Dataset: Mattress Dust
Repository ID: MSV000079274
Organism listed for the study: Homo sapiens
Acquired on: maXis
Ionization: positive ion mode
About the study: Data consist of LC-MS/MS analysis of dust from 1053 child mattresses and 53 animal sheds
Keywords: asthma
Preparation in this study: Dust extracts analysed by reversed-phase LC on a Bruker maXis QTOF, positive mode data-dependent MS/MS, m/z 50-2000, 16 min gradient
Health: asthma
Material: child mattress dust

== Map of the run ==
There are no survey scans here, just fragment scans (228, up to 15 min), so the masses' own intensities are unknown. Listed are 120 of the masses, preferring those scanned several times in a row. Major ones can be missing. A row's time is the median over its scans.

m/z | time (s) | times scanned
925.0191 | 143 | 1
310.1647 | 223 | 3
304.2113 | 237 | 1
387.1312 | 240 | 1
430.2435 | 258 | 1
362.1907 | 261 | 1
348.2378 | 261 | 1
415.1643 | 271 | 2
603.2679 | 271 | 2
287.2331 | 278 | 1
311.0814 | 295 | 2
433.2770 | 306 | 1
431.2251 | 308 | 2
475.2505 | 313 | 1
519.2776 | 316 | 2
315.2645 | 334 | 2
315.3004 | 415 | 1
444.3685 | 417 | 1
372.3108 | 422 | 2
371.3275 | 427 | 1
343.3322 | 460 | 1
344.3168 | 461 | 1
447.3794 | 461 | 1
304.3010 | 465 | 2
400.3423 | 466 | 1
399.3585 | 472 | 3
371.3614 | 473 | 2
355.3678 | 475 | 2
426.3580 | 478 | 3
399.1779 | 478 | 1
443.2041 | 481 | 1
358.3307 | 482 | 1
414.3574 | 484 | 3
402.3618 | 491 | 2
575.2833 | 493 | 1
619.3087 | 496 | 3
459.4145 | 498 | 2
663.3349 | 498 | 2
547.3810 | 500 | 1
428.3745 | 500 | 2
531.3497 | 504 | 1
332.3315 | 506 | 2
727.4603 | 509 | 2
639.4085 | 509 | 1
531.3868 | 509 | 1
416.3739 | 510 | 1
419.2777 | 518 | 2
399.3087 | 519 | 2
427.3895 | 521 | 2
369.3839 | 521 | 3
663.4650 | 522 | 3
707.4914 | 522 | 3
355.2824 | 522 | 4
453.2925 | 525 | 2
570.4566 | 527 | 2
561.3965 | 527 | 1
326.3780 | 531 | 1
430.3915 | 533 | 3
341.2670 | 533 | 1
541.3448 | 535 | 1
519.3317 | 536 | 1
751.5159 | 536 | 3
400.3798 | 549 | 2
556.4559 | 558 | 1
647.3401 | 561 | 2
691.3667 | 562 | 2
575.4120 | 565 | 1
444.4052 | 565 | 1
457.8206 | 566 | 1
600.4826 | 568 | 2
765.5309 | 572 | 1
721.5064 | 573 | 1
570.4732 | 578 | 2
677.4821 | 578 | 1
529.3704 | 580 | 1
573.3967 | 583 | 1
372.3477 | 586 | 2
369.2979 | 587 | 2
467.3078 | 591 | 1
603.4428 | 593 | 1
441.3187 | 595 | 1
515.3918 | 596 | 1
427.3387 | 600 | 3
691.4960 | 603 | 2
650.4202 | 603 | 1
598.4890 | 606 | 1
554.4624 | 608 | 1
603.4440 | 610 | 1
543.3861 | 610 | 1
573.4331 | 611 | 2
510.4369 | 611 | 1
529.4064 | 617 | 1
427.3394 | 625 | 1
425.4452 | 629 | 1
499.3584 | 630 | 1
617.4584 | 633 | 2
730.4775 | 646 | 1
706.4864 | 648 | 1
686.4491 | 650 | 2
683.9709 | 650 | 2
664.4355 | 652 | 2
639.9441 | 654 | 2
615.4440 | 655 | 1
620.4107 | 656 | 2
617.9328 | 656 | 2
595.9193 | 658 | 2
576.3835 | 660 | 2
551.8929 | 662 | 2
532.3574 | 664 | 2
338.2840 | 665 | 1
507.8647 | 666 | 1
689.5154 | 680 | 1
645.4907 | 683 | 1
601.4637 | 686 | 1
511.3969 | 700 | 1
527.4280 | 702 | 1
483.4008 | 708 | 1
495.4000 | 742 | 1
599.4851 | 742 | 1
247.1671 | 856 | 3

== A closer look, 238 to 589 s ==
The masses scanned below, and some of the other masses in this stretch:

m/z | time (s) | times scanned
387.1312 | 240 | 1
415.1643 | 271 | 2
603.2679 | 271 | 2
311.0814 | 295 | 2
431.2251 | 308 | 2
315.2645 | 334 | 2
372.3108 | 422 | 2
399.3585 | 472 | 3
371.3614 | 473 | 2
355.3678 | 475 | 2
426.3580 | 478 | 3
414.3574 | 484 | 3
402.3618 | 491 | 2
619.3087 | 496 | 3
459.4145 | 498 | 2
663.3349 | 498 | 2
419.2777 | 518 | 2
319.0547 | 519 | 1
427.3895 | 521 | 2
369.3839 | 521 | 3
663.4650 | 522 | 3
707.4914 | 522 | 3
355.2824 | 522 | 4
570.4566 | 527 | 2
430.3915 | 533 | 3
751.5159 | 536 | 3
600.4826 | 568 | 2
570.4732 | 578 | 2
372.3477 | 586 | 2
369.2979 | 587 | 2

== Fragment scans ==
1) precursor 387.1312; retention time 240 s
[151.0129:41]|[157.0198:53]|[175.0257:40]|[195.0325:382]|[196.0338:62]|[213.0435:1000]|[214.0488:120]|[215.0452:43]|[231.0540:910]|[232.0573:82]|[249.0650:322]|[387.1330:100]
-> Tentative formulas, best first: C18H19N4O6+, score 0.14.

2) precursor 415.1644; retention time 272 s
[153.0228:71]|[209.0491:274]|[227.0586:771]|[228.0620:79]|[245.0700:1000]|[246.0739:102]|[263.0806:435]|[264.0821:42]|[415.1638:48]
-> Tentative formulas, best first: C17H27N4O6S+, score 0.09.

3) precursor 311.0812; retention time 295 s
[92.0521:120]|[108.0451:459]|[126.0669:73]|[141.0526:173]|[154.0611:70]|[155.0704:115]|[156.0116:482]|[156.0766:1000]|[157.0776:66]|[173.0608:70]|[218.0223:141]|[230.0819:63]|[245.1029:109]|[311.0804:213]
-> Likely Sulfadimethoxine, COc1cc(NS(=O)(=O)c2ccc(N)cc2)nc(OC)n1 (C12H14N4O4S, [M+H]+). Confidence 0.78.
Possible structures for C12H14N4O4S [M+H]+ (probability): Sulfadimethoxine, COc1cc(NS(=O)(=O)c2ccc(N)cc2)nc(OC)n1 (0.78) | sulphamoprine, COc1cc(OC)nc(NS(=O)(=O)c2ccc(N)cc2)n1 (0.09) | Sulfadoxine, COc1ncnc(NS(=O)(=O)c2ccc(N)cc2)c1OC (0.05) | none of these (0.08)
Fragment ions: 311.0804 = C12H15N4O4S+ (precursor) | 245.1029 = C12H13N4O2+ | 218.0223 = C6H8N3O4S+ from *S(=O)(=O)Nc1cc(OC)nc(OC)n1 | 156.0766 = C6H10N3O2+ from *Nc1cc(OC)nc(OC)n1 | 156.0116 = C6H6NO2S+ from *S(=O)(=O)c1ccc(N)cc1 | 155.0704 = C8H11O3+ | 154.0611 = C6H8N3O2+ from *Nc1cc(OC)nc(OC)n1 | 126.0669 = C5H8N3O+ | 108.0451 = C6H6NO+ | 92.0521 = C3H10NS+

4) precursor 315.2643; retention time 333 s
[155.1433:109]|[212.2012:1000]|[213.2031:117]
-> Tentatively 2-[3-(decanoylamino)propyl-dimethylazaniumyl]acetate, CCCCCCCCCC(=O)NCCC[N+](C)(C)CC(=O)[O-] (C17H34N2O3, [M+H]+). Confidence 0.54.
Possible structures for C17H34N2O3 [M+H]+ (probability): 2-[3-(decanoylamino)propyl-dimethylazaniumyl]acetate, CCCCCCCCCC(=O)NCCC[N+](C)(C)CC(=O)[O-] (0.54) | none of these (0.46)
Fragment ions: 212.2012 = C13H26NO+ | 155.1433 = C10H19O+

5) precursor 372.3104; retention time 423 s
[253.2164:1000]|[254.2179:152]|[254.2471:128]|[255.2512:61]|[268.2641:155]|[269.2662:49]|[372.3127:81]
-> Ion formula probably C21H42NO4+. Confidence 0.64.
Possible structures for C21H42NO4 [M]+ (probability): CCCCCCCCCCCC(CC(=O)OCC[N+](C)(C)C)OC(C)=O (in silico) (0.11) | none of these (0.89)
Fragment ions: 372.3127 = C21H42NO4+ (precursor) | 268.2641 = C17H34NO+ | 254.2471 = C16H32NO+ | 253.2164 = C16H29O2+

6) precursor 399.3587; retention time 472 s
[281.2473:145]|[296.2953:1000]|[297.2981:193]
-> [M+H]+ of C23H46N2O3; probably pendecamaine, CCCCCCCCCCCCCCCC(=O)NCCC[N+](C)(C)CC(=O)[O-] or a near isomer. Confidence 0.80.
Fragment ions: 296.2953 = C19H38NO+ | 281.2473 = C18H33O2+

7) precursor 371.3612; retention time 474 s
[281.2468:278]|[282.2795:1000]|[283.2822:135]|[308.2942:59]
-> Ion formula probably C22H47N2O2+. Confidence 0.77.
Possible structures for C22H47N2O2 [M]+ (probability): CCCCCCCCCCCCCCC(=O)NCCC[N+](C)(C)CCO (0.07) | CCCCCCCCCCCCCCCC(=O)NCC[N+](C)(C)CCO (in silico) (0.05) | none of these (0.88)
Fragment ions: 308.2942 = C20H38NO+ | 282.2795 = C18H36NO+

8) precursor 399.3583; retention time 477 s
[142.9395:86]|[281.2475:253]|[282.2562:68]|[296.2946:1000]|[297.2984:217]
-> [M+H]+ of C23H46N2O3; probably pendecamaine, CCCCCCCCCCCCCCCC(=O)NCCC[N+](C)(C)CC(=O)[O-] or a near isomer. Confidence 0.80.
Fragment ions: 296.2946 = C19H38NO+ | 281.2475 = C18H33O2+

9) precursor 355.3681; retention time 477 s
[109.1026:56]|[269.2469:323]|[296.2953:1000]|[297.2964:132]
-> [M]+ of C22H47N2O; a weak lead is 3-(hexadecanoylamino)propyl-trimethylazanium, CCCCCCCCCCCCCCCC(=O)NCCC[N+](C)(C)C or something close to it. Confidence 0.51. Likely class: Fatty Acyls.
Fragment ions: 296.2953 = C19H38NO+ | 109.1026 = C8H13+

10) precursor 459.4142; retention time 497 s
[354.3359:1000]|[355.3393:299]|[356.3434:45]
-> Likely formula C26H54N2O4 ([M+H]+, ion C26H55N2O4+). Confidence 0.83.
Possible structures for C26H54N2O4 [M+H]+ (probability): CCCCCCCCCCCCCCCCCC(=O)N(CCO)CCN(CCO)CCO (in silico) (0.22) | none of these (0.78)
Fragment ions: 354.3359 = C22H44NO2+

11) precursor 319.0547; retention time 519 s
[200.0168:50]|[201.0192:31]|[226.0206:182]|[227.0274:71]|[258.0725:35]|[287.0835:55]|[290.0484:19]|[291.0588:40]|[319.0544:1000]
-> Tentatively 2-[5-(1,3-benzoxazol-2-yl)thiophen-2-yl]-1,3-benzoxazole, c1ccc2oc(-c3ccc(-c4nc5ccccc5o4)s3)nc2c1 (C18H10N2O2S, [M+H]+). Confidence 0.60.
Possible structures for C18H10N2O2S [M+H]+ (probability): 2-[5-(1,3-benzoxazol-2-yl)thiophen-2-yl]-1,3-benzoxazole, c1ccc2oc(-c3ccc(-c4nc5ccccc5o4)s3)nc2c1 (0.60) | none of these (0.40)
Fragment ions: 319.0544 = C18H11N2O2S+ (precursor) | 291.0588 = C17H11N2OS+ | 287.0835 = C18H11N2O2+ | 227.0274 = C12H7N2OS+ | 200.0168 = C11H6NOS+

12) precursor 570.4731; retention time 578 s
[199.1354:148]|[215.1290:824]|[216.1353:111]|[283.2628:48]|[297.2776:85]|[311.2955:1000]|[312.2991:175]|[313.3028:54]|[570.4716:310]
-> Tentative formulas, best first: C33H64NO6+, score 0.49.

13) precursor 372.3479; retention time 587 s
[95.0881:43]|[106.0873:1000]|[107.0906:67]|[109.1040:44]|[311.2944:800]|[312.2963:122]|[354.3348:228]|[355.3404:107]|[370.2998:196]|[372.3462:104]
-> [M+H]+ of C22H45NO3; a weak lead is N,N-bis(2-hydroxyethyl)octadecanamide, CCCCCCCCCCCCCCCCCC(=O)N(CCO)CCO or something close to it. This scan alone may not settle the call. Confidence 0.66.
Fragment ions: 372.3462 = C22H46NO3+ (precursor) | 354.3348 = C22H44NO2+ | 311.2944 = C20H39O2+ | 106.0873 = C4H12NO2+

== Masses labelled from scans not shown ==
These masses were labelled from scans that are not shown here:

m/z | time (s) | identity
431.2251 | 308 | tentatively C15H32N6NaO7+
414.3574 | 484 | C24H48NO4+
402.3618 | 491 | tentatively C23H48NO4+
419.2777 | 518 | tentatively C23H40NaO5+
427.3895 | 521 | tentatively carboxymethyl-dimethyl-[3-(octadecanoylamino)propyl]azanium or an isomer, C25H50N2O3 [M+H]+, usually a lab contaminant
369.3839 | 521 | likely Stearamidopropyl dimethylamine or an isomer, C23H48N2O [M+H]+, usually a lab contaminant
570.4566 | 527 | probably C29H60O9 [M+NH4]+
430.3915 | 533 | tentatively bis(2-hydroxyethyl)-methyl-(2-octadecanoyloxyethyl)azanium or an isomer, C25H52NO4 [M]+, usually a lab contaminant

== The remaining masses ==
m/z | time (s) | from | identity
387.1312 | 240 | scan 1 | unknown
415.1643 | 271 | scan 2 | unknown
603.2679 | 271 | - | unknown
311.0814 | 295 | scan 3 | likely Sulfadimethoxine, C12H14N4O4S [M+H]+, often an added standard
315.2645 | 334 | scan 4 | tentatively 2-[3-(decanoylamino)propyl-dimethylazaniumyl]acetate, C17H34N2O3 [M+H]+, usually a lab contaminant
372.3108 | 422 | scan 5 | tentatively C21H42NO4+
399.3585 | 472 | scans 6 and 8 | likely pendecamaine or an isomer, C23H46N2O3 [M+H]+, usually a lab contaminant
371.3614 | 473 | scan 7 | tentatively C22H47N2O2+
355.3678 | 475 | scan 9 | tentatively 3-(hexadecanoylamino)propyl-trimethylazanium or an isomer, C22H47N2O [M]+, usually a lab contaminant
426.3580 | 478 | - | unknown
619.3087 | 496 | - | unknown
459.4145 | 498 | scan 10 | probably C26H54N2O4 [M+H]+
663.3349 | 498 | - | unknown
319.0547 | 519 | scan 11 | tentatively 2-[5-(1,3-benzoxazol-2-yl)thiophen-2-yl]-1,3-benzoxazole, C18H10N2O2S [M+H]+
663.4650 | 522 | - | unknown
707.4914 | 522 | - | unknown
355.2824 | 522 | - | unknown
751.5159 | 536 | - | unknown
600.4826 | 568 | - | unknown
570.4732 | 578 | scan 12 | unknown
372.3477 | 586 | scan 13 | tentatively N,N-bis(2-hydroxyethyl)octadecanamide or an isomer, C22H45NO3 [M+H]+, usually a lab contaminant
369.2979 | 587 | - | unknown